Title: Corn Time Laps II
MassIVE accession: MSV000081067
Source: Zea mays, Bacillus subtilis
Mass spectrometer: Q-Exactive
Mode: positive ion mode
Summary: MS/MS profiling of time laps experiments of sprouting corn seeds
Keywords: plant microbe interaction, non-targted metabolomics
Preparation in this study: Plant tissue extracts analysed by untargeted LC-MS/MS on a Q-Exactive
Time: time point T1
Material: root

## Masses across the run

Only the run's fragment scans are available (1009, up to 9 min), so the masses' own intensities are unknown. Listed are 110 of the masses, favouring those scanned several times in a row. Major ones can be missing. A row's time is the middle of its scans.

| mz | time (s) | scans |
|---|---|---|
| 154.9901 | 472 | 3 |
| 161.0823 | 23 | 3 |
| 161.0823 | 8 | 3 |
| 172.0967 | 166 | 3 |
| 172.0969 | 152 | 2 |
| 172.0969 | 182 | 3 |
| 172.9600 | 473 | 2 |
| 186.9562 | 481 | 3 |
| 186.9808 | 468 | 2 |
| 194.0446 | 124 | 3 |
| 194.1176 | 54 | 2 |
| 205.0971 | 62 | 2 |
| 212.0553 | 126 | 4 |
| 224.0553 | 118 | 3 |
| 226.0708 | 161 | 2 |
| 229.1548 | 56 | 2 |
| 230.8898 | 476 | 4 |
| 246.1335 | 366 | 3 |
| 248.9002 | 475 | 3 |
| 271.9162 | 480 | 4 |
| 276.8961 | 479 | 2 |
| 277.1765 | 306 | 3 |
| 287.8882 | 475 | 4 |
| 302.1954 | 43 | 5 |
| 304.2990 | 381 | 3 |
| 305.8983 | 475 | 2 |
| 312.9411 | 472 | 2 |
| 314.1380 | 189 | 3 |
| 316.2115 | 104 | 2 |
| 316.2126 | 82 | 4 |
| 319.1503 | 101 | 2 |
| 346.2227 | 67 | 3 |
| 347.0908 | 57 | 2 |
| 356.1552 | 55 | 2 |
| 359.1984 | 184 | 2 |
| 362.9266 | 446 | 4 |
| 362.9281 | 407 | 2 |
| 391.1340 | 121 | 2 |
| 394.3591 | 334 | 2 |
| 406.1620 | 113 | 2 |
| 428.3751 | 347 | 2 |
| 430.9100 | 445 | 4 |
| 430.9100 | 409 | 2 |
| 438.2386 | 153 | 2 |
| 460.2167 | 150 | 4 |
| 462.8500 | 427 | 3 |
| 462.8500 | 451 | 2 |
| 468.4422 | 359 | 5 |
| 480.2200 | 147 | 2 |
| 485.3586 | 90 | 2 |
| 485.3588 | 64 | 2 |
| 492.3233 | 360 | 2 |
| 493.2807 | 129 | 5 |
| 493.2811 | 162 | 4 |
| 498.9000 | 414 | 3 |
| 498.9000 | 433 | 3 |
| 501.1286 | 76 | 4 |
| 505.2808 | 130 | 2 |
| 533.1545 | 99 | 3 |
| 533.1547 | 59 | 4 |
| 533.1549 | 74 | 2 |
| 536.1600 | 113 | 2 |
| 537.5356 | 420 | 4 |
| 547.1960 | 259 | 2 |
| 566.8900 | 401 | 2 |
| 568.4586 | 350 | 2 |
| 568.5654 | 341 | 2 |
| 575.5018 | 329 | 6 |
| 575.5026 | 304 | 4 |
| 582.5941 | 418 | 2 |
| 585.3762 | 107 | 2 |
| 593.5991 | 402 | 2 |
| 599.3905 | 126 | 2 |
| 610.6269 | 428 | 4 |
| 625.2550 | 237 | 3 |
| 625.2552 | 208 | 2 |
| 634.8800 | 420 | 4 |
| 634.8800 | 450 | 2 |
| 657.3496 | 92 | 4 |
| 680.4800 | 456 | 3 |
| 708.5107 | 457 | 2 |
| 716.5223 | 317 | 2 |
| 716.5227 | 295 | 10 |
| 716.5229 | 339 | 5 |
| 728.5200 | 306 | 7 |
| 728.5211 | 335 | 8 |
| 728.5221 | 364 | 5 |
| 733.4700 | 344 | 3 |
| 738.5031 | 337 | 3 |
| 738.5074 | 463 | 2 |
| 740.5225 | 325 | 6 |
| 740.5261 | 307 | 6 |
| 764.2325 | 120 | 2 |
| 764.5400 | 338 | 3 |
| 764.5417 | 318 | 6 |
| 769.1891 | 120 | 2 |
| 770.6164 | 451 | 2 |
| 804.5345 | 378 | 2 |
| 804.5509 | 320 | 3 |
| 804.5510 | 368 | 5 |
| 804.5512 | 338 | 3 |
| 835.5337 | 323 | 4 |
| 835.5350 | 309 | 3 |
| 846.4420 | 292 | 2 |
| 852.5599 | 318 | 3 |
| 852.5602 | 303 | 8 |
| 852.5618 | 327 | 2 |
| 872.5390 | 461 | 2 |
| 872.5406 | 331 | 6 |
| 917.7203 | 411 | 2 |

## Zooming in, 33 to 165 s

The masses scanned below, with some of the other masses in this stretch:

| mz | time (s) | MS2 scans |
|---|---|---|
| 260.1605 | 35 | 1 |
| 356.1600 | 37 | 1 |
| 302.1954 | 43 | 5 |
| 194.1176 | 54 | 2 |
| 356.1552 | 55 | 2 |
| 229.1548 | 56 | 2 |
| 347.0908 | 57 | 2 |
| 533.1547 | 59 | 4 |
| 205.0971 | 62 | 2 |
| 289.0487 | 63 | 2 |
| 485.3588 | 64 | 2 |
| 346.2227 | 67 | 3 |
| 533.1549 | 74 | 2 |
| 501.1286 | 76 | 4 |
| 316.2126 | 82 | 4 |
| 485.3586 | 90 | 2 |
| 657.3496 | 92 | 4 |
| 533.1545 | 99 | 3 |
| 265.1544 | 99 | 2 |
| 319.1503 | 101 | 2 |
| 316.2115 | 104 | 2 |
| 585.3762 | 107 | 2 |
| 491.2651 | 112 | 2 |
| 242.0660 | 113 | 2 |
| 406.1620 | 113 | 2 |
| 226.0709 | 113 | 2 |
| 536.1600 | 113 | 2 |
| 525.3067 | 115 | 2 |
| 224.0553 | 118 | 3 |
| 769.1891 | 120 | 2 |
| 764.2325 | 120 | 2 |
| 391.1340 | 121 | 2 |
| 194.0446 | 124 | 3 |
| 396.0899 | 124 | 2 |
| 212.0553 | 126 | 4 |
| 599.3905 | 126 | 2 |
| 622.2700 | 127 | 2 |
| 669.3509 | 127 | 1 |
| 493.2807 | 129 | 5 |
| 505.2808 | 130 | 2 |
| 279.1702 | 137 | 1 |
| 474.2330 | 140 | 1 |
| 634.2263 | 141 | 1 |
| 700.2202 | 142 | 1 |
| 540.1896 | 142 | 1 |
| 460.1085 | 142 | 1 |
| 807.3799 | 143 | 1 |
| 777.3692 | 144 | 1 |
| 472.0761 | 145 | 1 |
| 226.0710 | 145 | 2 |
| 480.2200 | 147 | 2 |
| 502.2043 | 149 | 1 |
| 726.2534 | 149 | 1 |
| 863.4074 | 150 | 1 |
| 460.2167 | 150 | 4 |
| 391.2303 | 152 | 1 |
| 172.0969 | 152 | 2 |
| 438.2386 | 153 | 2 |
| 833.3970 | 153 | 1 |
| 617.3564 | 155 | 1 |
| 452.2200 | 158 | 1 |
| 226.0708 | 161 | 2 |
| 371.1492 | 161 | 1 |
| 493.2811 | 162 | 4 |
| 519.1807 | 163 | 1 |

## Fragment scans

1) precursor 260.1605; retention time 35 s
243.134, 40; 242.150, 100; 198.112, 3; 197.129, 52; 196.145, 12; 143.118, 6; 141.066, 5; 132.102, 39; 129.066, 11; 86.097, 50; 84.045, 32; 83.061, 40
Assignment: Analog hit: gamma-Glutamylleucine | CC(C)CC(NC(=O)CCC(N)C(=O)O)C(=O)O | [M+H]+ | delta -0.9840 | +HN -O. So [M+H]+ of C11H21N3O4. The formula is firmer than the structure.
Peak assignments:
  m/z 243.134 C11H19N2O4+ loss of NH3
  m/z 242.150 C11H20N3O3+ loss of H2O
  m/z 198.112 C10H16NO3+ loss of CH6N2O
  m/z 197.129 C10H17N2O2+ loss of CH5NO2
  m/z 141.066 C6H9N2O2+
  m/z 132.102 C6H14NO2+
  m/z 129.066 C5H9N2O2+
  m/z 86.097 C5H12N+
  m/z 84.045 C4H6NO+
  m/z 83.061 C4H7N2+

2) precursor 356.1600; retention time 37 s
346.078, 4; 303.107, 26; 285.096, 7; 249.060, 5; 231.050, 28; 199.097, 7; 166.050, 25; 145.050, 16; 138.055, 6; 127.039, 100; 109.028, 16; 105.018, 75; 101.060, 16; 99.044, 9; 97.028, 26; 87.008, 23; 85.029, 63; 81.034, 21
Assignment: Ranked ion formulas (unconfirmed): C19H22N3O4+, score 0.84. If right, neutral C19H21N3O4, [M+H]+. If C19H22N3O4+: peaks explained: 199.097 C10H15O4+, 166.050 C8H8NO3+, 145.050 C6H9O4+, 138.055 C7H8NO2+, 127.039 C6H7O3+, 109.028 C6H5O2+, 105.018 C3H5O4+, 101.060 C5H9O2+, 99.044 C5H7O2+, 97.028 C5H5O2+, 87.008 C3H3O3+, 85.029 C4H5O2+, 81.034 C5H5O+.

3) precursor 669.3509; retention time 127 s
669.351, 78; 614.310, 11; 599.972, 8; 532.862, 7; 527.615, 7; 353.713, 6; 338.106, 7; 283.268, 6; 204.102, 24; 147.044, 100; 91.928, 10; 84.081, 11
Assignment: Small ions: 84.081 C5H10N+. Ranked ion formulas (unconfirmed): C38H50N2NaO7+, score 0.23.

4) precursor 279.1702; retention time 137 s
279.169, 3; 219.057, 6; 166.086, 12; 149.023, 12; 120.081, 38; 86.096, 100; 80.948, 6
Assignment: [M+H]+ of C15H22N2O3; a weak lead is H-Leu-Phe-OH, CC(C)CC(N)C(=O)NC(Cc1ccccc1)C(=O)O or something close to it. Likely class: Carboxylic acids and derivatives.
Peak assignments:
  m/z 279.169 C15H23N2O3+ (precursor)
  m/z 166.086 C9H12NO2+
  m/z 149.023 C8H5O3+
  m/z 120.081 C8H10N+
  m/z 86.096 C5H12N+

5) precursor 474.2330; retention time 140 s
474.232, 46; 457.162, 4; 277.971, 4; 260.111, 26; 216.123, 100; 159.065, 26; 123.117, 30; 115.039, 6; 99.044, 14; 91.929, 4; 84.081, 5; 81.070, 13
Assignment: Tentative composition C22H36NO10+.
Peak assignments:
  m/z 474.232 C22H36NO10+ (precursor)
  m/z 216.123 C10H18NO4+
  m/z 159.065 C7H11O4+
  m/z 123.117 C9H15+
  m/z 115.039 C5H7O3+
  m/z 99.044 C5H7O2+
  m/z 84.081 C5H10N+
  m/z 81.070 C6H9+

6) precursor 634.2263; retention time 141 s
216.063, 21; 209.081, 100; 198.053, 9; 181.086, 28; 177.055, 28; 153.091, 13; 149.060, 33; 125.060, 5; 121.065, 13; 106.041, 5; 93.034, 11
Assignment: Small ions: 153.091 C9H13O2+, 125.060 C7H9O2+, 121.065 C8H9O+, 93.034 C6H5O+. Ranked ion formulas (unconfirmed): C27H41NO14P+, score 0.30; C32H37NNaO11+, score 0.13.

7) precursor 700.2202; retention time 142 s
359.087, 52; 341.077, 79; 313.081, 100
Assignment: Tentative composition C29H38N3O17+.
Peak assignments:
  m/z 359.087 C17H15N2O7+
  m/z 341.077 C17H13N2O6+
  m/z 313.081 C16H13N2O5+

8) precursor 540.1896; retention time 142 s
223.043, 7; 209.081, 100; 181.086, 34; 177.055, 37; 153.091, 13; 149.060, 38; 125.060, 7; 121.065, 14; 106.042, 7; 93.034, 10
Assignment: Small ions: 125.060 C7H9O2+, 121.065 C8H9O+, 93.034 C6H5O+.

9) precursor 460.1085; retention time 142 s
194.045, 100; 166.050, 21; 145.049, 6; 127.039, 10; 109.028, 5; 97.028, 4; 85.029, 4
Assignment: The ion is C18H22NO13+.
Peak assignments:
  m/z 194.045 C9H8NO4+
  m/z 166.050 C8H8NO3+
  m/z 145.049 C6H9O4+
  m/z 127.039 C6H7O3+
  m/z 109.028 C6H5O2+
  m/z 85.029 C4H5O2+

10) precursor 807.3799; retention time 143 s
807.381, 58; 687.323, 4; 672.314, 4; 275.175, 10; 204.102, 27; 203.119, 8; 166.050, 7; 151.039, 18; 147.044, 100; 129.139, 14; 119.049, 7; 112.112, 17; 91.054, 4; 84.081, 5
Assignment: Tentative composition C42H55N4O12+.
Peak assignments:
  m/z 807.381 C42H55N4O12+ (precursor)
  m/z 687.323 C34H47N4O11+
  m/z 275.175 C16H23N2O2+
  m/z 204.102 C12H14NO2+
  m/z 203.119 C12H15N2O+
  m/z 166.050 C8H8NO3+
  m/z 151.039 C8H7O3+
  m/z 147.044 C9H7O2+
  m/z 129.139 C7H17N2+
  m/z 119.049 C8H7O+
  m/z 112.112 C7H14N+
  m/z 91.054 C7H7+
  m/z 84.081 C5H10N+

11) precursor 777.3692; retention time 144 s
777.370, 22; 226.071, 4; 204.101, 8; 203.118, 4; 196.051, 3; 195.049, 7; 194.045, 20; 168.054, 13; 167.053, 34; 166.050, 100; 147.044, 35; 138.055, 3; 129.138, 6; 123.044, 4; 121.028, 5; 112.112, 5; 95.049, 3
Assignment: Small ions: 129.138 C7H17N2+, 112.112 C7H14N+.

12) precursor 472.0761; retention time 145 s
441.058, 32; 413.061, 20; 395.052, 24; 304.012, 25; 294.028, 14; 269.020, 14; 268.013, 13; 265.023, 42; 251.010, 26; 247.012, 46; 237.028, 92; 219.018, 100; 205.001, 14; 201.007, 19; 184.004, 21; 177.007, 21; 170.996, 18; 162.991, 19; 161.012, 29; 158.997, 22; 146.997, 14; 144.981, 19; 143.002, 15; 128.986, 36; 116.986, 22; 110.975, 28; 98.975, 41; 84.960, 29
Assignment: Likely metal adduct ion.

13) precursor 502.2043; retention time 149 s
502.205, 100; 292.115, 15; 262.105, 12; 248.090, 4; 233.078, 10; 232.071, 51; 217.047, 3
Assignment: C24H33NNaO9+; most likely C24H33NO9 as [M+Na]+. No structure assigned.
Chance of each structure for C24H33NO9 [M+Na]+:
  COc1cc(C(NCCO)C(CO)Oc2c(OC)cc(C=CCO)cc2OC)cc(OC)c1O (in silico) 0.20
  none of these 0.80
Peak assignments:
  m/z 502.205 C24H33NNaO9+ (precursor)
  m/z 292.115 C13H19NNaO5+
  m/z 262.105 C12H17NNaO4+
  m/z 248.090 C11H15NNaO4+
  m/z 233.078 C11H14NaO4+
  m/z 232.071 C11H13NaO4+•
  m/z 217.047 C10H10NaO4+

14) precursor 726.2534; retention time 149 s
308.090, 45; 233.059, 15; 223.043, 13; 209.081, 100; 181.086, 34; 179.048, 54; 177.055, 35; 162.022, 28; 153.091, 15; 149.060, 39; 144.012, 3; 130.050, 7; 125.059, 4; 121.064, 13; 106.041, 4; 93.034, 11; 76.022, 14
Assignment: Tentative composition C32H44N3O14S+. Likely class: Carboxylic acids and derivatives.
Chance of each structure for C32H43N3O14S [M+H]+:
  COc1cc(C(SCC(NC(=O)CCC(N)C(=O)O)C(=O)NCC(=O)O)C(CO)Oc2c(OC)cc(C=CCO)cc2OC)cc(OC)c1O (in silico) 0.12
  none of these 0.88
Peak assignments:
  m/z 308.090 C10H18N3O6S+
  m/z 233.059 C8H13N2O4S+
  m/z 223.043 C11H11O3S+
  m/z 209.081 C11H13O4+
  m/z 181.086 C10H13O3+
  m/z 177.055 C10H9O3+
  m/z 162.022 C5H8NO3S+
  m/z 153.091 C9H13O2+
  m/z 149.060 C9H9O2+
  m/z 130.050 C5H8NO3+
  m/z 125.059 C7H9O2+
  m/z 121.064 C8H9O+
  m/z 93.034 C6H5O+
  m/z 76.022 C2H6NS+

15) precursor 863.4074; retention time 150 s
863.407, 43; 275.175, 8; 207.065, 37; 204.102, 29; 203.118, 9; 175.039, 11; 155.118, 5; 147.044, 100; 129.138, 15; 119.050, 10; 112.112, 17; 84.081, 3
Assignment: Small ions: 129.138 C7H17N2+, 112.112 C7H14N+.

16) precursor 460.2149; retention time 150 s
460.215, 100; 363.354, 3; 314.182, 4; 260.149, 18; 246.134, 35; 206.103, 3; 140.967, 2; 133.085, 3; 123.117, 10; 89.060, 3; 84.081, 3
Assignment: Ranked ion formulas (unconfirmed): C19H35NNaO10+, score 0.60. If right, neutral C19H35NO10, [M+Na]+. If C19H35NNaO10+: fragments: 260.149 C12H22NO5+, 246.134 C11H20NO5+, 206.103 C8H16NO5+, 133.085 C6H13O3+, 123.117 C9H15+, 89.060 C4H9O2+, 84.081 C5H10N+.

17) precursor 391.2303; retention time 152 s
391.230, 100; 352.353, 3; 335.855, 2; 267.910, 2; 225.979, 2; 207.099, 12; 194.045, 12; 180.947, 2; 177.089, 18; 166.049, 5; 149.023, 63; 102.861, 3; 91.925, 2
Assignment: C15H31N6O6+; most likely C15H30N6O6 as [M+H]+. No structure assigned. A better scan would help confirm this.
Chance of each structure for C15H30N6O6 [M+H]+:
  Hexa(methoxymethyl)melamine, COCN(COC)c1nc(N(COC)COC)nc(N(COC)COC)n1 0.22
  none of these 0.78
Peak assignments:
  m/z 391.230 C15H31N6O6+ (precursor)
  m/z 207.099 C8H11N6O+
  m/z 194.045 C9H8NO4+
  m/z 177.089 C7H9N6+
  m/z 166.049 C8H8NO3+
  m/z 149.023 C8H5O3+

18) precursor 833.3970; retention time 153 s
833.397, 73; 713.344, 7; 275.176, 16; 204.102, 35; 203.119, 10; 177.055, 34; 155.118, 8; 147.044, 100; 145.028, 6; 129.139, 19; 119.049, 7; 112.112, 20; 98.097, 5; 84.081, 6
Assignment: Small ions: 155.118 C8H15N2O+, 129.139 C7H17N2+, 112.112 C7H14N+, 84.081 C5H10N+.

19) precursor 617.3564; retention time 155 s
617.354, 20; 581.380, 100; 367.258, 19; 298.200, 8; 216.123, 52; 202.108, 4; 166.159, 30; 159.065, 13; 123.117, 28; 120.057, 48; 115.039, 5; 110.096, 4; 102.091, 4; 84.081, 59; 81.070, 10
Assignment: Mass differences fit HCl to 581.380. Small ions: 166.159 C11H20N+, 159.065 C7H11O4+, 123.117 C9H15+, 84.081 C5H10N+, 81.070 C6H9+.

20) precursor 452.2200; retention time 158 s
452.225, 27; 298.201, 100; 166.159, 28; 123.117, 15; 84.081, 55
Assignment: Small ions: 166.159 C11H20N+, 123.117 C9H15+, 84.081 C5H10N+. Ranked ion formulas (unconfirmed): C23H35NO6P+, score 0.33.

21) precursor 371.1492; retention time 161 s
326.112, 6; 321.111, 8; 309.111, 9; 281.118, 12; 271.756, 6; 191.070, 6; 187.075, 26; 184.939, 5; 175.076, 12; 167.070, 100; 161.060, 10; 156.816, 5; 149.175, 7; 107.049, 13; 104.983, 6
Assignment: The ion is C21H23O6+.
Peak assignments:
  m/z 309.111 C19H17O4+ loss of C2H6O2
  m/z 281.118 C18H17O3+ loss of C3H6O3
  m/z 191.070 C11H11O3+
  m/z 187.075 C12H11O2+
  m/z 175.076 C11H11O2+
  m/z 167.070 C9H11O3+
  m/z 161.060 C10H9O2+
  m/z 107.049 C7H7O+
  m/z 104.983 C2HO5+

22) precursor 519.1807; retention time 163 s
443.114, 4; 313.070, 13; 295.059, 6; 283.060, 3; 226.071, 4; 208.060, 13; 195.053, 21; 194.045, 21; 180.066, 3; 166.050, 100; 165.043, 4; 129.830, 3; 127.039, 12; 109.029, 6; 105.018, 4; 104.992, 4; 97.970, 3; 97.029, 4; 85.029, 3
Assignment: Small ions: 127.039 C6H7O3+, 109.029 C6H5O2+.

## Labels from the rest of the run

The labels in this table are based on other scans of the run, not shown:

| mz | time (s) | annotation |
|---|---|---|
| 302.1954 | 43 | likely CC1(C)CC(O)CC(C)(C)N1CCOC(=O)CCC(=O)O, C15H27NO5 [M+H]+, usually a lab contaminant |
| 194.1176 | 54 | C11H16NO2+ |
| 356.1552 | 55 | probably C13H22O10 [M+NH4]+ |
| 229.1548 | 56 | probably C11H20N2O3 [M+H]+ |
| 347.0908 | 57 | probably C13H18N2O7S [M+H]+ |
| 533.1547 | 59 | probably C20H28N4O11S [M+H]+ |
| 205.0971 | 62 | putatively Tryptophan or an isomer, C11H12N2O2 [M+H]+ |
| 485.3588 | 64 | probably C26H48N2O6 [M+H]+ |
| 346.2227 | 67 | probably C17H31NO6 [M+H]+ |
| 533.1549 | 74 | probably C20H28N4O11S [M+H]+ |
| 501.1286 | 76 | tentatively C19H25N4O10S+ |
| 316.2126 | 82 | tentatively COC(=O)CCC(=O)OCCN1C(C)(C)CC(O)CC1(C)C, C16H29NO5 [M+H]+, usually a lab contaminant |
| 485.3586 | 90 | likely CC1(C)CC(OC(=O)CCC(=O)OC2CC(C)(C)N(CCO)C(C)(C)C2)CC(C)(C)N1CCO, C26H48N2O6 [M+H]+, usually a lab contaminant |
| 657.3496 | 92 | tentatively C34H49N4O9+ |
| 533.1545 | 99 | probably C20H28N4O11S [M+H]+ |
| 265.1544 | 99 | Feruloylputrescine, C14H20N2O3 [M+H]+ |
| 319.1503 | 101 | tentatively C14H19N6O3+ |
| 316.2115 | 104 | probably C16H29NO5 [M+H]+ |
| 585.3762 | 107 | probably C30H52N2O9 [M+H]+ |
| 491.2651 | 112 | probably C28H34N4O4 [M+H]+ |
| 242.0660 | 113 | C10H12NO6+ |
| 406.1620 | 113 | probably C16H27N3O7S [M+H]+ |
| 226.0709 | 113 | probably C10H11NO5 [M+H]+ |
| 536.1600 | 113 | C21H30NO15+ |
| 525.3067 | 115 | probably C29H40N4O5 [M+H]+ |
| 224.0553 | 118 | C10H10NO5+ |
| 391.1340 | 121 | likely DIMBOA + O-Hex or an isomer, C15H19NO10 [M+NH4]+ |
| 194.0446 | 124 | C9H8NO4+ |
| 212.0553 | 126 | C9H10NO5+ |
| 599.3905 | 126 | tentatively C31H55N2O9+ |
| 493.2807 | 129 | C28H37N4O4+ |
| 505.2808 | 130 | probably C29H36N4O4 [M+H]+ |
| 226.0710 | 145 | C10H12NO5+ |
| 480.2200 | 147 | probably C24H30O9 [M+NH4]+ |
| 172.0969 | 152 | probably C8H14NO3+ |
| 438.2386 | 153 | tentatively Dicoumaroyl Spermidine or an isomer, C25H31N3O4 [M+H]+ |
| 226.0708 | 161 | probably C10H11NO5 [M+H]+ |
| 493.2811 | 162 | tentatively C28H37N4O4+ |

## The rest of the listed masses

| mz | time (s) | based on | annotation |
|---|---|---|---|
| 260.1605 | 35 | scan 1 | probably C11H21N3O4 [M+H]+ |
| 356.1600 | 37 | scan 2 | unlabelled |
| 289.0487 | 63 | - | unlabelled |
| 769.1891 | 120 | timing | probably [2M+Na]+ of the molecule that gives 391.1340 (likely DIMBOA + O-Hex or an isomer) |
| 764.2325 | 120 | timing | probably [2M+NH4]+ of the molecule that gives 391.1340 (likely DIMBOA + O-Hex or an isomer) |
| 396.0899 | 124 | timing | probably [M+Na]+ of the molecule that gives 391.1340 (likely DIMBOA + O-Hex or an isomer) |
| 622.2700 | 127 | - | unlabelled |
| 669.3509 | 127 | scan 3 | unlabelled |
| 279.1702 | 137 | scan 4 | tentatively H-Leu-Phe-OH or an isomer, C15H22N2O3 [M+H]+ |
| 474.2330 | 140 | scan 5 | tentatively C22H36NO10+ |
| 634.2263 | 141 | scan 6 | unlabelled |
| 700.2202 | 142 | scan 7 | tentatively C29H38N3O17+ |
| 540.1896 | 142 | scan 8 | unlabelled |
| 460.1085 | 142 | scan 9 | C18H22NO13+ |
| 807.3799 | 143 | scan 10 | tentatively C42H55N4O12+ |
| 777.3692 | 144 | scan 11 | unlabelled |
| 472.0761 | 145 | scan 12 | probably a metal adduct ion |
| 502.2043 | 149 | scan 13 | probably C24H33NO9 [M+Na]+ |
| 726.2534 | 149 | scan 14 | tentatively C32H44N3O14S+ |
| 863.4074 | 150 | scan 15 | unlabelled |
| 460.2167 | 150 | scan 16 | unlabelled |
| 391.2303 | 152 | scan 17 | probably C15H30N6O6 [M+H]+ |
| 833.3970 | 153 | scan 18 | unlabelled |
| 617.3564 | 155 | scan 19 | unlabelled |
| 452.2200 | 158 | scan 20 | unlabelled |
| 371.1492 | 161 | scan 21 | C21H23O6+ |
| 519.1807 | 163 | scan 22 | unlabelled |

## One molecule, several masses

- At 121 s, 4 masses probably come from one molecule, likely DIMBOA + O-Hex or an isomer (C15H19NO10): 391.1340 [M+NH4]+, 396.0899 [M+Na]+, 769.1891 [2M+Na]+ and 764.2325 [2M+NH4]+.